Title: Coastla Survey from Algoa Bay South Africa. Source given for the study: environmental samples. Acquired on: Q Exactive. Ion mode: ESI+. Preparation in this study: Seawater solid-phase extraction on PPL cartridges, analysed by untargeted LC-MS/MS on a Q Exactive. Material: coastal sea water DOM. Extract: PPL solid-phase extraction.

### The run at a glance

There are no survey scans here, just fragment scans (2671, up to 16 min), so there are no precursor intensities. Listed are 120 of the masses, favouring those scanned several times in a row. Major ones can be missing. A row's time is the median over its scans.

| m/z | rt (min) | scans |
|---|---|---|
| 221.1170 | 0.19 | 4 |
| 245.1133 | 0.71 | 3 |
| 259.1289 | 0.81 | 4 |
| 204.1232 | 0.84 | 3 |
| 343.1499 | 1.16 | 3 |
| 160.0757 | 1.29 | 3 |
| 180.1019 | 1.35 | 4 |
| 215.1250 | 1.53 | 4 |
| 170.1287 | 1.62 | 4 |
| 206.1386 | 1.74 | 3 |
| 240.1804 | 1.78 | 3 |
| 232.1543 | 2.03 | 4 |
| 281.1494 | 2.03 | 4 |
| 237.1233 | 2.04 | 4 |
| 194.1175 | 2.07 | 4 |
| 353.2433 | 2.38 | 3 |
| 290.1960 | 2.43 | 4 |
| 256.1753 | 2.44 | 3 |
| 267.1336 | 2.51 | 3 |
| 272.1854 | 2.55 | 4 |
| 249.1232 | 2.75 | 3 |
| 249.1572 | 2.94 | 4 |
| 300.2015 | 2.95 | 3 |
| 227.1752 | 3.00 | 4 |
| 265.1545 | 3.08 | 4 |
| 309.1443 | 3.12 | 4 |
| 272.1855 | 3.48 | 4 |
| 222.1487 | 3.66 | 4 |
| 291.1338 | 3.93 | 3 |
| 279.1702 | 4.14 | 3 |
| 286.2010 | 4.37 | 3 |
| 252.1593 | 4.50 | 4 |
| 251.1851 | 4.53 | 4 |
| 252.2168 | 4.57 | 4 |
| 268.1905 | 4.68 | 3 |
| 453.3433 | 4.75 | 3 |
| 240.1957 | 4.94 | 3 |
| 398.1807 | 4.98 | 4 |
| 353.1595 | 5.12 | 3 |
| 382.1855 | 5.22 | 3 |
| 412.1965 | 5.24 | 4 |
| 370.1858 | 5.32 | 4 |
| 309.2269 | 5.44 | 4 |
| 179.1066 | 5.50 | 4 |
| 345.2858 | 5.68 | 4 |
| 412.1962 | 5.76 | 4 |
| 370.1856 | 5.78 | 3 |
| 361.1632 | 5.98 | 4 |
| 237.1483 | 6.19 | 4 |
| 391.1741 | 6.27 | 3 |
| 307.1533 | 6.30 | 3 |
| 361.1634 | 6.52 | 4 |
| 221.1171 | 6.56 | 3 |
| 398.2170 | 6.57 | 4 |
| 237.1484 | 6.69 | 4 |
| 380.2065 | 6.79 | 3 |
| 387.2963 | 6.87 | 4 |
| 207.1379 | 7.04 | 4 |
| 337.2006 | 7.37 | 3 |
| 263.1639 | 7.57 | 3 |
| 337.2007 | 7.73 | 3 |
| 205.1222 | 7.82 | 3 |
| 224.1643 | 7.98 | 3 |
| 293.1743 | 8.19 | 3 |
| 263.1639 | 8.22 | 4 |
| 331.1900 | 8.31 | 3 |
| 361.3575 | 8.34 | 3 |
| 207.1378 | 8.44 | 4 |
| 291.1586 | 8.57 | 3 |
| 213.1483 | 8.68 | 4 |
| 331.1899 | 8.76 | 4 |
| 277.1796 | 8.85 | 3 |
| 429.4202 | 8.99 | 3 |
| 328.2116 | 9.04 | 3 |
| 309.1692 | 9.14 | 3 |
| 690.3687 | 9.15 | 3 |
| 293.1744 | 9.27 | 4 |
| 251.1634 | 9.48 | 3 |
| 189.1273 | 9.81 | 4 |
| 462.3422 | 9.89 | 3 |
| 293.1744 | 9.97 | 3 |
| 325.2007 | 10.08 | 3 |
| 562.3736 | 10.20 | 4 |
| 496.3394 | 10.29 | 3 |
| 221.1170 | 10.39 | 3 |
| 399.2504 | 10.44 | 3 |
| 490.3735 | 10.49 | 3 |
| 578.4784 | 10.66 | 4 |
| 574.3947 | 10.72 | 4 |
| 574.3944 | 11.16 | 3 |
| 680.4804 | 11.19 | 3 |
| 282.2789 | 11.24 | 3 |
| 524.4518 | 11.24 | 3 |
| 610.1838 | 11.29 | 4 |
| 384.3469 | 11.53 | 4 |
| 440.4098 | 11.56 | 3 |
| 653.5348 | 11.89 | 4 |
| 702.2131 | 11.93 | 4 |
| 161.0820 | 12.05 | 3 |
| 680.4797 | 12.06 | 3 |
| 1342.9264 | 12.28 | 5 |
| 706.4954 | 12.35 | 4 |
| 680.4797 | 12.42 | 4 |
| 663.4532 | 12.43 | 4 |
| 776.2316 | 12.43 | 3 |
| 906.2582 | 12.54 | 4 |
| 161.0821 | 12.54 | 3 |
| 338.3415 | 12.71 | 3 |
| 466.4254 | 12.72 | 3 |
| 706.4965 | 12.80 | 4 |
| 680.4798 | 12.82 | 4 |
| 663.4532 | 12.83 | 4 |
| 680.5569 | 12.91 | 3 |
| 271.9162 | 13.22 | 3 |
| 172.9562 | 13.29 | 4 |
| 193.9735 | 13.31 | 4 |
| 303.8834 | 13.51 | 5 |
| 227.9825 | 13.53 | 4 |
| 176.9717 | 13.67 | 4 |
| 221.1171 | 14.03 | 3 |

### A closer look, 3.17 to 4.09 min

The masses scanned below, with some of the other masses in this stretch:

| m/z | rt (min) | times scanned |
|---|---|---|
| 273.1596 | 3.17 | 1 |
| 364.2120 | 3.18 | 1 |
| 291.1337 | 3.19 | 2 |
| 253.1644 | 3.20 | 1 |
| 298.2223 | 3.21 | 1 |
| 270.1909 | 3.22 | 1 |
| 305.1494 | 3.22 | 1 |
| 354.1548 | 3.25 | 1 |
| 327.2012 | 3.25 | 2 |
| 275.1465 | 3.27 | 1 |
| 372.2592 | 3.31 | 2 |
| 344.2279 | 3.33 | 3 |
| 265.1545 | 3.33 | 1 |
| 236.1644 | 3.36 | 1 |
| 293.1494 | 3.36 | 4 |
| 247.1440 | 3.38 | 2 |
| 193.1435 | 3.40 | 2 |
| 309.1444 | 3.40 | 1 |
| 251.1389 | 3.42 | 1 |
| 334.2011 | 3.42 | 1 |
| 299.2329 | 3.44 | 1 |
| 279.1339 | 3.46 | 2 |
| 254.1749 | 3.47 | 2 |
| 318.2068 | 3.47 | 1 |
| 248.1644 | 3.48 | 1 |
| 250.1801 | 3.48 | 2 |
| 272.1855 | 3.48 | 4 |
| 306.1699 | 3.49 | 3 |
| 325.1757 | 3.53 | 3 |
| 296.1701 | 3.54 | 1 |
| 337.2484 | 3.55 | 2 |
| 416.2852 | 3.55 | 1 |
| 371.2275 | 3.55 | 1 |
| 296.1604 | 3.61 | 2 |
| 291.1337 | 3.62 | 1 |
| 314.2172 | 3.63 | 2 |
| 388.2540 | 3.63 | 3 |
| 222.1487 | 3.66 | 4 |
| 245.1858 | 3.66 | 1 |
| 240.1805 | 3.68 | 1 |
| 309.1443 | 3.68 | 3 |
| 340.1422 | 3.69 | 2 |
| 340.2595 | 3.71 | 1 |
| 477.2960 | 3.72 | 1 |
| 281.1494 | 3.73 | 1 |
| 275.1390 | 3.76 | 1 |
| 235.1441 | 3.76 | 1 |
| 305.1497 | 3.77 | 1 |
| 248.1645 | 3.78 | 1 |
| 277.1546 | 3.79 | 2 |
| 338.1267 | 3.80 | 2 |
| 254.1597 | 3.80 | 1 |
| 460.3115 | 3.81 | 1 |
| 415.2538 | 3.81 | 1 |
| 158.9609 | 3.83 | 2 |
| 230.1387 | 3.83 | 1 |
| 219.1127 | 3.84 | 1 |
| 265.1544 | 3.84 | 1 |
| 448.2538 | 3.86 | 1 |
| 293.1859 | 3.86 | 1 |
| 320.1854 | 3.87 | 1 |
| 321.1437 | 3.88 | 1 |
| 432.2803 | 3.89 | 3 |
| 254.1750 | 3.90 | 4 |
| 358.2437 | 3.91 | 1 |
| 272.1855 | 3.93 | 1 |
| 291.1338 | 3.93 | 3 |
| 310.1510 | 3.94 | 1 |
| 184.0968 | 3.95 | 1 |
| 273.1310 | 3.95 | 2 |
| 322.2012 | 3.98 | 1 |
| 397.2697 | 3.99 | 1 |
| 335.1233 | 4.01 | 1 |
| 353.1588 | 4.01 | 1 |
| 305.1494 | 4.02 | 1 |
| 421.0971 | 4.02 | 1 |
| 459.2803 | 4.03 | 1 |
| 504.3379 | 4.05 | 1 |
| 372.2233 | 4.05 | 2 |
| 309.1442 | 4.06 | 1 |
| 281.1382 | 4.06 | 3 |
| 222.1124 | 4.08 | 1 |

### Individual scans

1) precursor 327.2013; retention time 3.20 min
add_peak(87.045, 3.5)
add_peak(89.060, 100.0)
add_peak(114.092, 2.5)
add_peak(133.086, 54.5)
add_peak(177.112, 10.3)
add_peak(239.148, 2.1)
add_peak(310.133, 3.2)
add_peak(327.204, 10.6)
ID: The ion is C14H31O8+. Likely class: Organooxygen compounds.
Peaks:
- 89.060: C4H9O2+
- 177.112: C8H17O4+
- 327.204: C14H31O8+ precursor

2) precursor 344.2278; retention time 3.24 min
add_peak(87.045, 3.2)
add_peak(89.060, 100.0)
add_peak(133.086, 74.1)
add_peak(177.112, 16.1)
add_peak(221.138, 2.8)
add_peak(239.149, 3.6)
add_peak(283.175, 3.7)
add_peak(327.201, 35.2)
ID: [M+NH4]+ of C14H30O8: heptaethylene glycol, OCCOCCOCCOCCOCCOCCOCCO. Likely class: Organooxygen compounds.
Peaks:
- 89.060: C4H9O2+ (piece *CCOCCO)
- 177.112: C8H17O4+ (piece *CCOCCOCCOCCO)
- 327.201: C14H31O8+ (loss of NH3)
Structure candidates for C14H30O8 [M+NH4]+, most likely first:
- 0.96 heptaethylene glycol, OCCOCCOCCOCCOCCOCCOCCO
- 0.04 other

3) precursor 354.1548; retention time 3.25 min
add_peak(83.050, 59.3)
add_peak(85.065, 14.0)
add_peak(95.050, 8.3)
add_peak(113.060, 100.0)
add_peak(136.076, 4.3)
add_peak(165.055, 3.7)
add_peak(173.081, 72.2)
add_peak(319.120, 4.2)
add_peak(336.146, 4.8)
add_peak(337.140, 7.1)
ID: The ion is C17H24NO7+.
Peaks:
- 83.050: C5H7O+
- 85.065: C5H9O+
- 95.050: C6H7O+
- 113.060: C6H9O2+
- 136.076: C8H10NO+
- 173.081: C8H13O4+
- 336.146: C17H22NO6+ (loss of H2O)

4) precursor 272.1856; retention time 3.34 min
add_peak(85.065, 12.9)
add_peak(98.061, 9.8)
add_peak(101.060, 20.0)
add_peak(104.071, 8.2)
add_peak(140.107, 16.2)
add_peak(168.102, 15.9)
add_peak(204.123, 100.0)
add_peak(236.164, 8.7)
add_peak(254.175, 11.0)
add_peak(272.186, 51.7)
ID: Ion formula probably C14H26NO4+.
Peaks:
- 85.065: C5H9O+
- 98.061: C5H8NO+
- 101.060: C5H9O2+
- 104.071: C4H10NO2+
- 140.107: C8H14NO+
- 168.102: C9H14NO2+
- 204.123: C9H18NO4+ (loss of C5H8)
- 236.164: C14H22NO2+ (loss of 2 H2O)
- 254.175: C14H24NO3+ (loss of H2O)
- 272.186: C14H26NO4+ precursor

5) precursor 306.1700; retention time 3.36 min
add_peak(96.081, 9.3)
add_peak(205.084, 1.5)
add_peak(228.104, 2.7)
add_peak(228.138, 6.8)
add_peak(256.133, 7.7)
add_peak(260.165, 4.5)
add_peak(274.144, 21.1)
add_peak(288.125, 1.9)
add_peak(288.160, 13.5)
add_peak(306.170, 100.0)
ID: Likely formula C17H23NO4 ([M+H]+, ion C17H24NO4+).
Peaks:
- 96.081: C6H10N+
- 228.138: C15H18NO+ (loss of C2H6O3)
- 256.133: C16H18NO2+
- 260.165: C16H22NO2+ (loss of CH2O2)
- 274.144: C16H20NO3+ (loss of CH4O)
- 288.160: C17H22NO3+ (loss of H2O)
- 306.170: C17H24NO4+ precursor

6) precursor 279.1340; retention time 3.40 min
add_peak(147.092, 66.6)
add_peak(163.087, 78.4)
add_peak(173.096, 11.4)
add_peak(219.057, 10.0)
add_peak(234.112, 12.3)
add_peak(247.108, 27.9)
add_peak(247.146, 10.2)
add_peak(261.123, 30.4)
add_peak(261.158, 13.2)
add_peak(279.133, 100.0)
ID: The ion is C14H19N2O4+.
Peaks:
- 147.092: C9H11N2+
- 163.087: C9H11N2O+
- 173.096: C12H13O+
- 247.108: C13H15N2O3+ (loss of CH4O)
- 279.133: C14H19N2O4+ precursor

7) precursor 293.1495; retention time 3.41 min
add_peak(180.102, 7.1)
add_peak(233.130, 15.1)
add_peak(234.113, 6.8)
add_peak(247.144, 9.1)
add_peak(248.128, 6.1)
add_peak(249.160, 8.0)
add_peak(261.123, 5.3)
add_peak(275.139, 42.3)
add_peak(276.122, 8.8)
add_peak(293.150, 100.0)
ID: The ion is C15H21N2O4+.
Peaks:
- 180.102: C10H14NO2+
- 234.113: C13H16NO3+ (loss of C2H5NO)
- 247.144: C14H19N2O2+ (loss of CH2O2)
- 248.128: C14H18NO3+ (loss of CH3NO)
- 249.160: C14H21N2O2+ (loss of CO2)
- 261.123: C14H17N2O3+ (loss of CH4O)
- 275.139: C15H19N2O3+ (loss of H2O)
- 293.150: C15H21N2O4+ precursor

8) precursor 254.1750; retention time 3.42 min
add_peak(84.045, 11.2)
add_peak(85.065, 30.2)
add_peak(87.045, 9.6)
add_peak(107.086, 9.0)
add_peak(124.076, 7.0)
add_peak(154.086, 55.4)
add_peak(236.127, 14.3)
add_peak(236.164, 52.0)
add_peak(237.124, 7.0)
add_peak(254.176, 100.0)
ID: The ion is C14H24NO3+.
Peaks:
- 84.045: C4H6NO+
- 85.065: C5H9O+
- 87.045: C4H7O2+
- 107.086: C8H11+
- 124.076: C7H10NO+
- 154.086: C8H12NO2+
- 236.164: C14H22NO2+ (loss of H2O)
- 254.176: C14H24NO3+ precursor

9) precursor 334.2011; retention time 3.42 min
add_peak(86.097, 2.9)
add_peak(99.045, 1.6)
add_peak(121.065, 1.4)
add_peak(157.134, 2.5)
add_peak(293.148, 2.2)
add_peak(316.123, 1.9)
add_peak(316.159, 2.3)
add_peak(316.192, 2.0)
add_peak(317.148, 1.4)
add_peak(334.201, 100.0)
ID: The ion is C19H28NO4+.
Peaks:
- 86.097: C5H12N+
- 99.045: C5H7O2+
- 121.065: C8H9O+
- 316.192: C19H26NO3+ (loss of H2O)
- 334.201: C19H28NO4+ precursor

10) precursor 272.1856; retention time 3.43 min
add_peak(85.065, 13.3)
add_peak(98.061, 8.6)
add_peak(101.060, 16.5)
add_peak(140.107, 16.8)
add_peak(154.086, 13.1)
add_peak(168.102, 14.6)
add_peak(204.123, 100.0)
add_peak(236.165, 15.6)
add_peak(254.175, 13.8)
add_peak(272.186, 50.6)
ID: Ion formula probably C14H26NO4+.
Peaks:
- 85.065: C5H9O+
- 98.061: C5H8NO+
- 101.060: C5H9O2+
- 140.107: C8H14NO+
- 154.086: C8H12NO2+
- 168.102: C9H14NO2+
- 204.123: C9H18NO4+ (loss of C5H8)
- 236.165: C14H22NO2+ (loss of 2 H2O)
- 254.175: C14H24NO3+ (loss of H2O)
- 272.186: C14H26NO4+ precursor

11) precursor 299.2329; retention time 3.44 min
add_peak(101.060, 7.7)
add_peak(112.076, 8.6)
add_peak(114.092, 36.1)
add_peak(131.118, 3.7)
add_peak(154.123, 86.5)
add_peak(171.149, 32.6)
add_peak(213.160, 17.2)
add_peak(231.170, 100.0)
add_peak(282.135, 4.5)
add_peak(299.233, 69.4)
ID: Likely formula C16H30N2O3 ([M+H]+, ion C16H31N2O3+).
Peaks:
- 101.060: C5H9O2+
- 112.076: C6H10NO+
- 114.092: C6H12NO+
- 154.123: C9H16NO+
- 171.149: C9H19N2O+
- 213.160: C11H21N2O2+ (loss of C5H10O)
- 231.170: C11H23N2O3+ (loss of C5H8)
- 299.233: C16H31N2O3+ precursor

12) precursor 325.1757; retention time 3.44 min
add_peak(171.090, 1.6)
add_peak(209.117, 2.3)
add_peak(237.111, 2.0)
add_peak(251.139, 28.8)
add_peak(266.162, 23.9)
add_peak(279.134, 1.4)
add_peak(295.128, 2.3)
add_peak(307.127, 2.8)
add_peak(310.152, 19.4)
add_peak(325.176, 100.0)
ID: Ion formula probably C16H25N2O5+.
Peaks:
- 209.117: C12H17O3+
- 251.139: C13H19N2O3+ (loss of C3H6O2)
- 266.162: C14H22N2O3+•
- 279.134: C14H19N2O4+ (loss of C2H6O)
- 310.152: C15H22N2O5+•
- 325.176: C16H25N2O5+ precursor

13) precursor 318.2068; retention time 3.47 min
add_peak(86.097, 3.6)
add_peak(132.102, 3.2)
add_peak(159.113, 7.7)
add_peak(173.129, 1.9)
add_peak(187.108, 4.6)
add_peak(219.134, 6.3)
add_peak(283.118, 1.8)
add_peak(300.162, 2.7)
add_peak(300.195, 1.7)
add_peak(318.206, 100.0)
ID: Small ions: 132.102 C6H14NO2+, 86.097 C5H12N+. Possible markers: 86.097 (leucine or isoleucine immonium). No formula scored well. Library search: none.

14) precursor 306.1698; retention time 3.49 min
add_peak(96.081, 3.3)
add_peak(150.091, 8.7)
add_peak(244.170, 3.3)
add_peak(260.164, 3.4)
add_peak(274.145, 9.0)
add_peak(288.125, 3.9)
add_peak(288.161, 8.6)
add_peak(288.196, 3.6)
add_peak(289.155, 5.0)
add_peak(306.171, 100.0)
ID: The ion is C17H24NO4+.
Peaks:
- 96.081: C6H10N+
- 150.091: C9H12NO+
- 244.170: C16H22NO+ (loss of CH2O3)
- 274.145: C16H20NO3+ (loss of CH4O)
- 288.161: C17H22NO3+ (loss of H2O)
- 306.171: C17H24NO4+ precursor
Structure candidates, most likely first:
- 0.06 stemoninoamide, CCC1C2C(CCCN3C(=O)CCC23)OC12C=C(C)C(=O)O2 as [M+H]+
- 0.05 COC1CC=C2CCN3CCCC4(O)COC(=O)C=C4C23C1 as [M+H]+
- 0.05 CCC1C2C(CCCN3C(=O)CCC23)OC12OC(=O)C(C)C2O as [M+H-H2O]+
- 0.84 other

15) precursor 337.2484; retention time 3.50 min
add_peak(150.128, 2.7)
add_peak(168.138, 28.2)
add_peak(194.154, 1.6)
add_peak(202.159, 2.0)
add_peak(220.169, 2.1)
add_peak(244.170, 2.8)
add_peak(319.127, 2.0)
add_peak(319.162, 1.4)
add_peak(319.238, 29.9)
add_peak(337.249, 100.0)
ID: The ion is C19H33N2O3+.
Peaks:
- 150.128: C10H16N+
- 168.138: C10H18NO+
- 194.154: C12H20NO+
- 202.159: C14H20N+
- 220.169: C14H22NO+
- 244.170: C16H22NO+
- 319.238: C19H31N2O2+ (loss of H2O)
- 337.249: C19H33N2O3+ precursor

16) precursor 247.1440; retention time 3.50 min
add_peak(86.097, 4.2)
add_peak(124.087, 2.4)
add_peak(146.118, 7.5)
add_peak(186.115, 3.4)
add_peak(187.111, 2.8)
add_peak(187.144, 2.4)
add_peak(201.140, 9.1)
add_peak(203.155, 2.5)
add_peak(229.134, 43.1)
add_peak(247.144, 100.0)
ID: The ion is C14H19N2O2+.
Peaks:
- 86.097: C5H12N+
- 201.140: C13H17N2+ (loss of CH2O2)
- 203.155: C13H19N2+ (loss of CO2)
- 229.134: C14H17N2O+ (loss of H2O)
- 247.144: C14H19N2O2+ precursor

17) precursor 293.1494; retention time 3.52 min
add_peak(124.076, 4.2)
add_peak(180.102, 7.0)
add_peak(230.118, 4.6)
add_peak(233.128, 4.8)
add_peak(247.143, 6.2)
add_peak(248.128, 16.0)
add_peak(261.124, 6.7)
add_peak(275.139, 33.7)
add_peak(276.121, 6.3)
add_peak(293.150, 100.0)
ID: Likely formula C15H20N2O4 ([M+H]+, ion C15H21N2O4+).
Peaks:
- 124.076: C7H10NO+
- 180.102: C10H14NO2+
- 230.118: C14H16NO2+ (loss of CH5NO2)
- 233.128: C13H17N2O2+ (loss of C2H4O2)
- 248.128: C14H18NO3+ (loss of CH3NO)
- 261.124: C14H17N2O3+ (loss of CH4O)
- 275.139: C15H19N2O3+ (loss of H2O)
- 293.150: C15H21N2O4+ precursor
Structure candidates for C15H20N2O4 [M+H]+, most likely first:
- 0.06 Bripiodionen, CC(C)C1OC(=C2C(=O)C(CC(N)=O)N=C2O)C=CC1C
- 0.05 Epiderstatin, CC1CC(C)C(O)=NC1=CC(=O)CC1CC(=O)N=C(O)C1
- 0.89 other

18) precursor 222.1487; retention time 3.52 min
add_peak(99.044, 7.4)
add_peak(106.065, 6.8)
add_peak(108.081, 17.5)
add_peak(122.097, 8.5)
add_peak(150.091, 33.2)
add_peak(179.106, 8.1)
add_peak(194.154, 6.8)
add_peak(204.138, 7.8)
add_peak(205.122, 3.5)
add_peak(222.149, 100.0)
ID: The ion is C13H20NO2+.
Peaks:
- 99.044: C5H7O2+
- 106.065: C7H8N+
- 108.081: C7H10N+
- 122.097: C8H12N+
- 150.091: C9H12NO+ (loss of C4H8O)
- 179.106: C11H15O2+ (loss of C2H5N)
- 194.154: C12H20NO+ (loss of CO)
- 204.138: C13H18NO+ (loss of H2O)
- 205.122: C13H17O2+ (loss of NH3)
- 222.149: C13H20NO2+ precursor

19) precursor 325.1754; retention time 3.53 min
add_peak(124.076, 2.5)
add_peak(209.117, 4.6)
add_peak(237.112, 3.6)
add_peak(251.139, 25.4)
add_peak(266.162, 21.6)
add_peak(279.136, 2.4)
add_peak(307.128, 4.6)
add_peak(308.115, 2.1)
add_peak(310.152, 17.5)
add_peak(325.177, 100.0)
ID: Ion formula probably C16H25N2O5+.
Peaks:
- 124.076: C7H10NO+
- 209.117: C12H17O3+
- 237.112: C13H17O4+ (loss of C3H8N2O)
- 251.139: C13H19N2O3+ (loss of C3H6O2)
- 266.162: C14H22N2O3+•
- 310.152: C15H22N2O5+•
- 325.177: C16H25N2O5+ precursor

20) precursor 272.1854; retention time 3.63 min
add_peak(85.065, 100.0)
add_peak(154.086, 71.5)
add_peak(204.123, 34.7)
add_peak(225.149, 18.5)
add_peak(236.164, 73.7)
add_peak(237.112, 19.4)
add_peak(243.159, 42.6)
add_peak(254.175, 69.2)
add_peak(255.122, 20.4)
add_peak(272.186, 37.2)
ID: The ion is C14H26NO4+.
Peaks:
- 85.065: C5H9O+
- 154.086: C8H12NO2+
- 204.123: C9H18NO4+ (loss of C5H8)
- 225.149: C13H21O3+ (loss of CH5NO)
- 236.164: C14H22NO2+ (loss of 2 H2O)
- 243.159: C13H23O4+ (loss of CH3N)
- 254.175: C14H24NO3+ (loss of H2O)
- 272.186: C14H26NO4+ precursor

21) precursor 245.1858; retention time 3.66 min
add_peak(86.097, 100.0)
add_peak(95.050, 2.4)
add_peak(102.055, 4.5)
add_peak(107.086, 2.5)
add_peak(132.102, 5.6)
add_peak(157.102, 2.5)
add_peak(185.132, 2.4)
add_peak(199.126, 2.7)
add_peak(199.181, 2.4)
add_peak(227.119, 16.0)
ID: Likely formula C12H24N2O3 ([M+H]+, ion C12H25N2O3+).
Peaks:
- 86.097: C5H12N+
- 102.055: C4H8NO2+
- 132.102: C6H14NO2+

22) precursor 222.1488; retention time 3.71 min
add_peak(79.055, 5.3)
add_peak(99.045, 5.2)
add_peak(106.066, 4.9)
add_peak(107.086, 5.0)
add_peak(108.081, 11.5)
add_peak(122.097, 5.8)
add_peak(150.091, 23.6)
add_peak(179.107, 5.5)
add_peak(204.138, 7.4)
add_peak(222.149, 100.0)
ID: The ion is C13H20NO2+.
Peaks:
- 79.055: C6H7+
- 99.045: C5H7O2+
- 106.066: C7H8N+
- 107.086: C8H11+
- 108.081: C7H10N+
- 122.097: C8H12N+
- 150.091: C9H12NO+ (loss of C4H8O)
- 179.107: C11H15O2+ (loss of C2H5N)
- 204.138: C13H18NO+ (loss of H2O)
- 222.149: C13H20NO2+ precursor

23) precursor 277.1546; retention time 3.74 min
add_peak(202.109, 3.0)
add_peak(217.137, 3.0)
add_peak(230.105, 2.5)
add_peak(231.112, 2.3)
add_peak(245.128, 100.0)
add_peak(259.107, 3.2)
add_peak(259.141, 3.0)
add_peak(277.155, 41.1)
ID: Ion formula probably C15H21N2O3+.
Peaks:
- 245.128: C14H17N2O2+ (loss of CH4O)
- 277.155: C15H21N2O3+ precursor
Structure candidates for C15H20N2O3 [M+H]+, most likely first:
- 0.18 COC12ONC(c3ccccc3O)C1N1CCC2CC1
- 0.82 other

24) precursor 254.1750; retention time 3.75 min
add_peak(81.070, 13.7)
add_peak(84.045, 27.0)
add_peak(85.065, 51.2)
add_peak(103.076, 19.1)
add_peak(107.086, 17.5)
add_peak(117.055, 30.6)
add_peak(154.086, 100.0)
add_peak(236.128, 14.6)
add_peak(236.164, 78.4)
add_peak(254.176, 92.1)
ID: The ion is C14H24NO3+.
Peaks:
- 81.070: C6H9+
- 84.045: C4H6NO+
- 85.065: C5H9O+
- 103.076: C5H11O2+
- 107.086: C8H11+
- 117.055: C5H9O3+
- 154.086: C8H12NO2+
- 236.164: C14H22NO2+ (loss of H2O)
- 254.176: C14H24NO3+ precursor

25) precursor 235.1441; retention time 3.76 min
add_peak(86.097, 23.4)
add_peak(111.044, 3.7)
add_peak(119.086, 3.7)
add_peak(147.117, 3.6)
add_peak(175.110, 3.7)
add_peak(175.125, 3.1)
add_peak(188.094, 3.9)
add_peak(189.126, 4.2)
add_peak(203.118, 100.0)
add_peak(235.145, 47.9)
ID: The ion is C13H19N2O2+.
Peaks:
- 86.097: C5H12N+
- 203.118: C12H15N2O+ (loss of CH4O)
- 235.145: C13H19N2O2+ precursor

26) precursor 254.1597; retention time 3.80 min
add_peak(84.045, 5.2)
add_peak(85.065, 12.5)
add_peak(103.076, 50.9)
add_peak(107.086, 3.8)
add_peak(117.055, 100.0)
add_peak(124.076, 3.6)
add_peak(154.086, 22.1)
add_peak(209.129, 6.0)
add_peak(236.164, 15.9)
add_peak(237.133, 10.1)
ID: The ion is C10H24NO6+. Likely class: Carboxylic acids and derivatives.
Peaks:
- 85.065: C5H9O+
- 103.076: C5H11O2+
- 117.055: C5H9O3+
- 154.086: C8H12NO2+
- 237.133: C10H21O6+ (loss of NH3)

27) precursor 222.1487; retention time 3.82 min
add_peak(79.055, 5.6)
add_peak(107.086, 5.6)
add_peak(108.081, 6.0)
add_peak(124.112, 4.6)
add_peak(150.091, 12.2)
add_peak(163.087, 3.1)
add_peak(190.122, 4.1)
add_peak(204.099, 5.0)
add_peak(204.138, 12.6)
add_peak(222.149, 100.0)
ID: The ion is C13H20NO2+.
Peaks:
- 79.055: C6H7+
- 107.086: C8H11+
- 108.081: C7H10N+
- 124.112: C8H14N+ (loss of C5H6O2)
- 150.091: C9H12NO+ (loss of C4H8O)
- 190.122: C12H16NO+ (loss of CH4O)
- 204.138: C13H18NO+ (loss of H2O)
- 222.149: C13H20NO2+ precursor

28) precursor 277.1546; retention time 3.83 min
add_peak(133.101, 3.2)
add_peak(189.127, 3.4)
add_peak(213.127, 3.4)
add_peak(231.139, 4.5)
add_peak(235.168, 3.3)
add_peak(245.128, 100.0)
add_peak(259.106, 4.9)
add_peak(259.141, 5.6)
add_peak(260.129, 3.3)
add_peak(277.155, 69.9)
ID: Ion formula probably C15H21N2O3+.
Peaks:
- 245.128: C14H17N2O2+ (loss of CH4O)
- 277.155: C15H21N2O3+ precursor
Structure candidates for C15H20N2O3 [M+H]+, most likely first:
- 0.17 COC12ONC(c3ccccc3O)C1N1CCC2CC1
- 0.83 other

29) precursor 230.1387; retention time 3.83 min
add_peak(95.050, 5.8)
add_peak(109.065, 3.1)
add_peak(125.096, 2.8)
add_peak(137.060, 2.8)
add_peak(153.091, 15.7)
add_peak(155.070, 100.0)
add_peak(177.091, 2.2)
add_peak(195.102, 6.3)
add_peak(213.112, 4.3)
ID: The ion is C11H20NO4+.
Peaks:
- 95.050: C6H7O+
- 153.091: C9H13O2+ (loss of C2H7NO2)
- 155.070: C8H11O3+ (loss of C3H9NO)
- 195.102: C11H15O3+ (loss of H2O + NH3)
- 213.112: C11H17O4+ (loss of NH3)

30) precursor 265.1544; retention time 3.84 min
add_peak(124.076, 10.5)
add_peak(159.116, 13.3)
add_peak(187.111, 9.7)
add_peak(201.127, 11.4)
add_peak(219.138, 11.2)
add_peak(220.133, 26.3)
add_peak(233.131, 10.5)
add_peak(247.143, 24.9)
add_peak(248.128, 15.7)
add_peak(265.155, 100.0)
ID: Ion formula probably C14H21N2O3+.
Peaks:
- 124.076: C7H10NO+
- 159.116: C12H15+
- 187.111: C13H15O+ (loss of CH6N2O2)
- 220.133: C13H18NO2+ (loss of CH3NO)
- 248.128: C14H18NO3+ (loss of NH3)
- 265.155: C14H21N2O3+ precursor

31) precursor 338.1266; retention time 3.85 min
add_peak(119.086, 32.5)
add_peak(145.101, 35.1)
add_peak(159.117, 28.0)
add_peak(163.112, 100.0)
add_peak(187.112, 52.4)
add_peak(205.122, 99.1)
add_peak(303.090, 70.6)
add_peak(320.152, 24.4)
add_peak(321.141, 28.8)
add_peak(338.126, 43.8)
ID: Precursor loses H2O + NH3 to 303.090. Small ions: 163.112 C11H15O+, 159.117 C12H15+, 119.086 C9H11+. Candidate ion formulas, none certain: C16H21ClN3O3+, score 0.45. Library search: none.

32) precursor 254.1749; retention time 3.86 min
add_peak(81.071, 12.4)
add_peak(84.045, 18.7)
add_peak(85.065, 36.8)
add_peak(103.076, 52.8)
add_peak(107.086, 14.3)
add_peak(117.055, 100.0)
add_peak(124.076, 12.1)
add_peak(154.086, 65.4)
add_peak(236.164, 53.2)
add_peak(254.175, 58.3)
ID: The ion is C14H24NO3+.
Peaks:
- 81.071: C6H9+
- 84.045: C4H6NO+
- 85.065: C5H9O+
- 103.076: C5H11O2+
- 107.086: C8H11+
- 117.055: C5H9O3+
- 124.076: C7H10NO+
- 154.086: C8H12NO2+
- 236.164: C14H22NO2+ (loss of H2O)
- 254.175: C14H24NO3+ precursor

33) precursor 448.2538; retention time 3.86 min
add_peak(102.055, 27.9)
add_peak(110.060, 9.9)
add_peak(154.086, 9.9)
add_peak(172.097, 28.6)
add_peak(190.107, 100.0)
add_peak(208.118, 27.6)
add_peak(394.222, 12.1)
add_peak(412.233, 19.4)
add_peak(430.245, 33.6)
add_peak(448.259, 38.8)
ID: Level 4: C21H38NO9+.
Peaks:
- 102.055: C4H8NO2+
- 110.060: C6H8NO+
- 154.086: C8H12NO2+
- 172.097: C8H14NO3+
- 190.107: C8H16NO4+
- 208.118: C8H18NO5+
- 394.222: C21H32NO6+ (loss of 3 H2O)
- 412.233: C21H34NO7+ (loss of 2 H2O)
- 430.245: C21H36NO8+ (loss of H2O)
- 448.259: C21H38NO9+ precursor

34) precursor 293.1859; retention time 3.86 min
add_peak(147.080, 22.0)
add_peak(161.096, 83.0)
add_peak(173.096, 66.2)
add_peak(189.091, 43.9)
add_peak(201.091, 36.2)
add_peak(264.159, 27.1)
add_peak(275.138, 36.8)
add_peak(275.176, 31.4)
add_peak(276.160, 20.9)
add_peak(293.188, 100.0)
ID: Ion formula probably C16H25N2O3+.
Peaks:
- 147.080: C10H11O+
- 161.096: C11H13O+
- 173.096: C12H13O+
- 189.091: C12H13O2+
- 201.091: C13H13O2+
- 264.159: C15H22NO3+ (loss of CH3N)
- 275.176: C16H23N2O2+ (loss of H2O)
- 276.160: C16H22NO3+ (loss of NH3)
- 293.188: C16H25N2O3+ precursor

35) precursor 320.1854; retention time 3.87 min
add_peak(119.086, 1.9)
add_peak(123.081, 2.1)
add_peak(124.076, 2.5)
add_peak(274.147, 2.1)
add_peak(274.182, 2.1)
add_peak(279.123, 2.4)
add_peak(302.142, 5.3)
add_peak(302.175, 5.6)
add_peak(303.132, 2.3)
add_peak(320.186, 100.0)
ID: The ion is C18H26NO4+.
Peaks:
- 119.086: C9H11+
- 123.081: C8H11O+
- 124.076: C7H10NO+
- 302.175: C18H24NO3+ (loss of H2O)
- 320.186: C18H26NO4+ precursor

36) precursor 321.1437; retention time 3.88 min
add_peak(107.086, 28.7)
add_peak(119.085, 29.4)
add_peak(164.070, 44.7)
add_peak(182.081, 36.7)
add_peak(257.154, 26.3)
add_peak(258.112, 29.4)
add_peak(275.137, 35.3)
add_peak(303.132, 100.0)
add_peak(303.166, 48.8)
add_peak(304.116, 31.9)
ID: Small ions: 119.085 C9H11+, 107.086 C8H11+. No formula scored well. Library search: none.

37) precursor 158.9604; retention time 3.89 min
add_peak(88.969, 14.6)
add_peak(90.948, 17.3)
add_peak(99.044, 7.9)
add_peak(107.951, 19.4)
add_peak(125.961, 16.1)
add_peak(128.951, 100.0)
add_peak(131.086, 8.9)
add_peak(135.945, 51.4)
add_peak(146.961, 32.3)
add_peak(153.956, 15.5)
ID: Likely inorganic or metal-containing ion.

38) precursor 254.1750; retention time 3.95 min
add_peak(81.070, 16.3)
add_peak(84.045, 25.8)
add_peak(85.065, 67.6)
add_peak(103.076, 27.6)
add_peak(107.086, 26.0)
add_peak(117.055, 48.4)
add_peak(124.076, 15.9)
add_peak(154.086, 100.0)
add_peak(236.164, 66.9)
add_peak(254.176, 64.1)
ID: The ion is C14H24NO3+.
Peaks:
- 81.070: C6H9+
- 84.045: C4H6NO+
- 85.065: C5H9O+
- 103.076: C5H11O2+
- 107.086: C8H11+
- 117.055: C5H9O3+
- 124.076: C7H10NO+
- 154.086: C8H12NO2+
- 236.164: C14H22NO2+ (loss of H2O)
- 254.176: C14H24NO3+ precursor

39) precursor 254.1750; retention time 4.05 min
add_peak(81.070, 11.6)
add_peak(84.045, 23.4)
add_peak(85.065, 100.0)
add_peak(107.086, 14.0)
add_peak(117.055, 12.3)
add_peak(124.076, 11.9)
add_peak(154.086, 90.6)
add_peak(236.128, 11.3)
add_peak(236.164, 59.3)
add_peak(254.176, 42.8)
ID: The ion is C14H24NO3+.
Peaks:
- 81.070: C6H9+
- 84.045: C4H6NO+
- 85.065: C5H9O+
- 107.086: C8H11+
- 117.055: C5H9O3+
- 124.076: C7H10NO+
- 154.086: C8H12NO2+
- 236.164: C14H22NO2+ (loss of H2O)
- 254.176: C14H24NO3+ precursor

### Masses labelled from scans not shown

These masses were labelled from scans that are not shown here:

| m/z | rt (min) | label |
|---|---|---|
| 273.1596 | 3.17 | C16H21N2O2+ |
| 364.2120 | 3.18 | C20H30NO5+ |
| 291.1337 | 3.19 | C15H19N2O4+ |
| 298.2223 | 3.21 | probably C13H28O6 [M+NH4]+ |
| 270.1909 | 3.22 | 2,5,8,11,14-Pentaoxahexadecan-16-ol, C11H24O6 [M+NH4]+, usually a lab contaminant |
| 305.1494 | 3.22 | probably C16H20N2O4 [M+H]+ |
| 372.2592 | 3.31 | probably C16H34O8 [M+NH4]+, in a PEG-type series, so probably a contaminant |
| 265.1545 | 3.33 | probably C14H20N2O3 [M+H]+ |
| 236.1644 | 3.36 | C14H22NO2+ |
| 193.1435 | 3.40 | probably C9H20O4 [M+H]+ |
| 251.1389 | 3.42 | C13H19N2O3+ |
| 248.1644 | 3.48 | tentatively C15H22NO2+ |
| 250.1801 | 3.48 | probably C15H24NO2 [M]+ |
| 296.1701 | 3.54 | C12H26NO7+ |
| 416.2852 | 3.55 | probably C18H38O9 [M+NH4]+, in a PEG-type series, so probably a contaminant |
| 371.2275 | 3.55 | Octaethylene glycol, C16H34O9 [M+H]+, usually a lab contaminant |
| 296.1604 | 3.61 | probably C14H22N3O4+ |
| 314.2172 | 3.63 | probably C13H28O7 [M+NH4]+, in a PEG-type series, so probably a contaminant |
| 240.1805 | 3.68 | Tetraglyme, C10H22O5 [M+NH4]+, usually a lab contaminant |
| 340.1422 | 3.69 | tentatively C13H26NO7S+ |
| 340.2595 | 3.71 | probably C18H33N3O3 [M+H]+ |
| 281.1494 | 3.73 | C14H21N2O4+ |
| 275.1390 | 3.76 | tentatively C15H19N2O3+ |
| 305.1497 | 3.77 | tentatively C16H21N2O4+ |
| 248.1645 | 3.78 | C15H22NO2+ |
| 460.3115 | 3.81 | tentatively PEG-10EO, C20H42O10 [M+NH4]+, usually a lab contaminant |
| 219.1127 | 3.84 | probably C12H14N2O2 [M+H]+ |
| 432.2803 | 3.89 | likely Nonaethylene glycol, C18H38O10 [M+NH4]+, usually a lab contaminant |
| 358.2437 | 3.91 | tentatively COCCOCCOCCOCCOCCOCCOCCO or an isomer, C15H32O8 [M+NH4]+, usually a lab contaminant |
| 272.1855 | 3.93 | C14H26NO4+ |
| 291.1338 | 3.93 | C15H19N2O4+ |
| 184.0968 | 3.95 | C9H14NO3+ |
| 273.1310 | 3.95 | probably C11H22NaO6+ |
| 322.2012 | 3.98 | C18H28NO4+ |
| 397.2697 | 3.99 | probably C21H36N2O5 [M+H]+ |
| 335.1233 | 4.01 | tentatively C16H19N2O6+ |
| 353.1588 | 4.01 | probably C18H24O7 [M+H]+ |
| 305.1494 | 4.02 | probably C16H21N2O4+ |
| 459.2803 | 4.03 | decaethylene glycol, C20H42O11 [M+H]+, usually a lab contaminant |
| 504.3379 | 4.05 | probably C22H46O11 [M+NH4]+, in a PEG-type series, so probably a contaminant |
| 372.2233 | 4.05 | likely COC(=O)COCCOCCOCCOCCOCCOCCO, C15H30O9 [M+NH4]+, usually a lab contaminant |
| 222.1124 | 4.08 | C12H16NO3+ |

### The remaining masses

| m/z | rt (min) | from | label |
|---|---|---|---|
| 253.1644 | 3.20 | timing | probably [M+H]+ of the molecule that gives 270.1909 (2,5,8,11,14-Pentaoxahexadecan-16-ol), usually a lab contaminant |
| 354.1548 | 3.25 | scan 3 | C17H24NO7+ |
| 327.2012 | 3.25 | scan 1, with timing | probably [M+H]+ of the molecule that gives 344.2279 (heptaethylene glycol), usually a lab contaminant |
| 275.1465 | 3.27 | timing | probably [M+Na]+ of the molecule that gives 270.1909 (2,5,8,11,14-Pentaoxahexadecan-16-ol), usually a lab contaminant |
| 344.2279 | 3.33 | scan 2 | heptaethylene glycol, C14H30O8 [M+NH4]+, usually a lab contaminant |
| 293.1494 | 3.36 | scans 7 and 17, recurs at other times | probably C15H20N2O4 [M+H]+ (perhaps background, or a peak's tail) |
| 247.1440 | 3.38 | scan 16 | C14H19N2O2+ |
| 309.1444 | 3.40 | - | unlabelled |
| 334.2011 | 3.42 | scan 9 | C19H28NO4+ |
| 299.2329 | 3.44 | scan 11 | probably C16H30N2O3 [M+H]+ |
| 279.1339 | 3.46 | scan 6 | C14H19N2O4+ |
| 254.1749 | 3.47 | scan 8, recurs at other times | C14H24NO3+ (perhaps background, or a peak's tail) |
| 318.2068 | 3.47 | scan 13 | unlabelled |
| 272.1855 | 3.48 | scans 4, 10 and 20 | tentatively C14H26NO4+ |
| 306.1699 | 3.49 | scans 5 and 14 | probably C17H23NO4 [M+H]+ |
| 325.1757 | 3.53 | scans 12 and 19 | tentatively C16H25N2O5+ |
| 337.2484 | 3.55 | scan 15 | C19H33N2O3+ |
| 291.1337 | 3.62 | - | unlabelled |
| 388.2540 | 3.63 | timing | probably [M+NH4]+ of the molecule that gives 371.2275 (Octaethylene glycol), usually a lab contaminant |
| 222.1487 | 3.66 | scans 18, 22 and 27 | C13H20NO2+ |
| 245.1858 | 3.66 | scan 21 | probably C12H24N2O3 [M+H]+ |
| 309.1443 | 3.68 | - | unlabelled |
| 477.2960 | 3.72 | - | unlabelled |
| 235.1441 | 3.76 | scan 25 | C13H19N2O2+ |
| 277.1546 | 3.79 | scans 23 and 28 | tentatively C15H21N2O3+ |
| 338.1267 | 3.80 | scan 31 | unlabelled |
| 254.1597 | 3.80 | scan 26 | C10H24NO6+ |
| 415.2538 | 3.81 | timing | probably [M+H]+ of the molecule that gives 432.2803 (likely Nonaethylene glycol), usually a lab contaminant |
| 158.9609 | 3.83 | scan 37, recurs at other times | probably an inorganic or metal-containing ion (perhaps background, or a peak's tail) |
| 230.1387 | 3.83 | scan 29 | C11H20NO4+ |
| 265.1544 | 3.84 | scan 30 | tentatively C14H21N2O3+ |
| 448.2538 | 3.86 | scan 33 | C21H38NO9+ |
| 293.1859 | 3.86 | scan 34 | tentatively C16H25N2O3+ |
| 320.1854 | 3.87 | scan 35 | C18H26NO4+ |
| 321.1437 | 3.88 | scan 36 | unlabelled |
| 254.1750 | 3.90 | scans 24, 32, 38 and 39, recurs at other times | C14H24NO3+ (perhaps background, or a peak's tail) |
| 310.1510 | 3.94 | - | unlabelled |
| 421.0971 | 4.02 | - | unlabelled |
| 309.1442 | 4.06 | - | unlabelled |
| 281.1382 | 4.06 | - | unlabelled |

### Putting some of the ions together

- At 3.22 min, 3 masses probably come from one molecule, 2,5,8,11,14-Pentaoxahexadecan-16-ol (C11H24O6), usually a lab contaminant: 270.1909 [M+NH4]+, 253.1644 [M+H]+ and 275.1465 [M+Na]+.
- At 3.33 min, 2 masses probably come from one molecule, heptaethylene glycol (C14H30O8), usually a lab contaminant: 344.2279 [M+NH4]+ and 327.2012 [M+H]+.
- At 3.55 min, 2 masses probably come from one molecule, Octaethylene glycol (C16H34O9), usually a lab contaminant: 371.2275 [M+H]+ and 388.2540 [M+NH4]+.
- At 3.89 min, 2 masses probably come from one molecule, likely Nonaethylene glycol (C18H38O10), usually a lab contaminant: 432.2803 [M+NH4]+ and 415.2538 [M+H]+.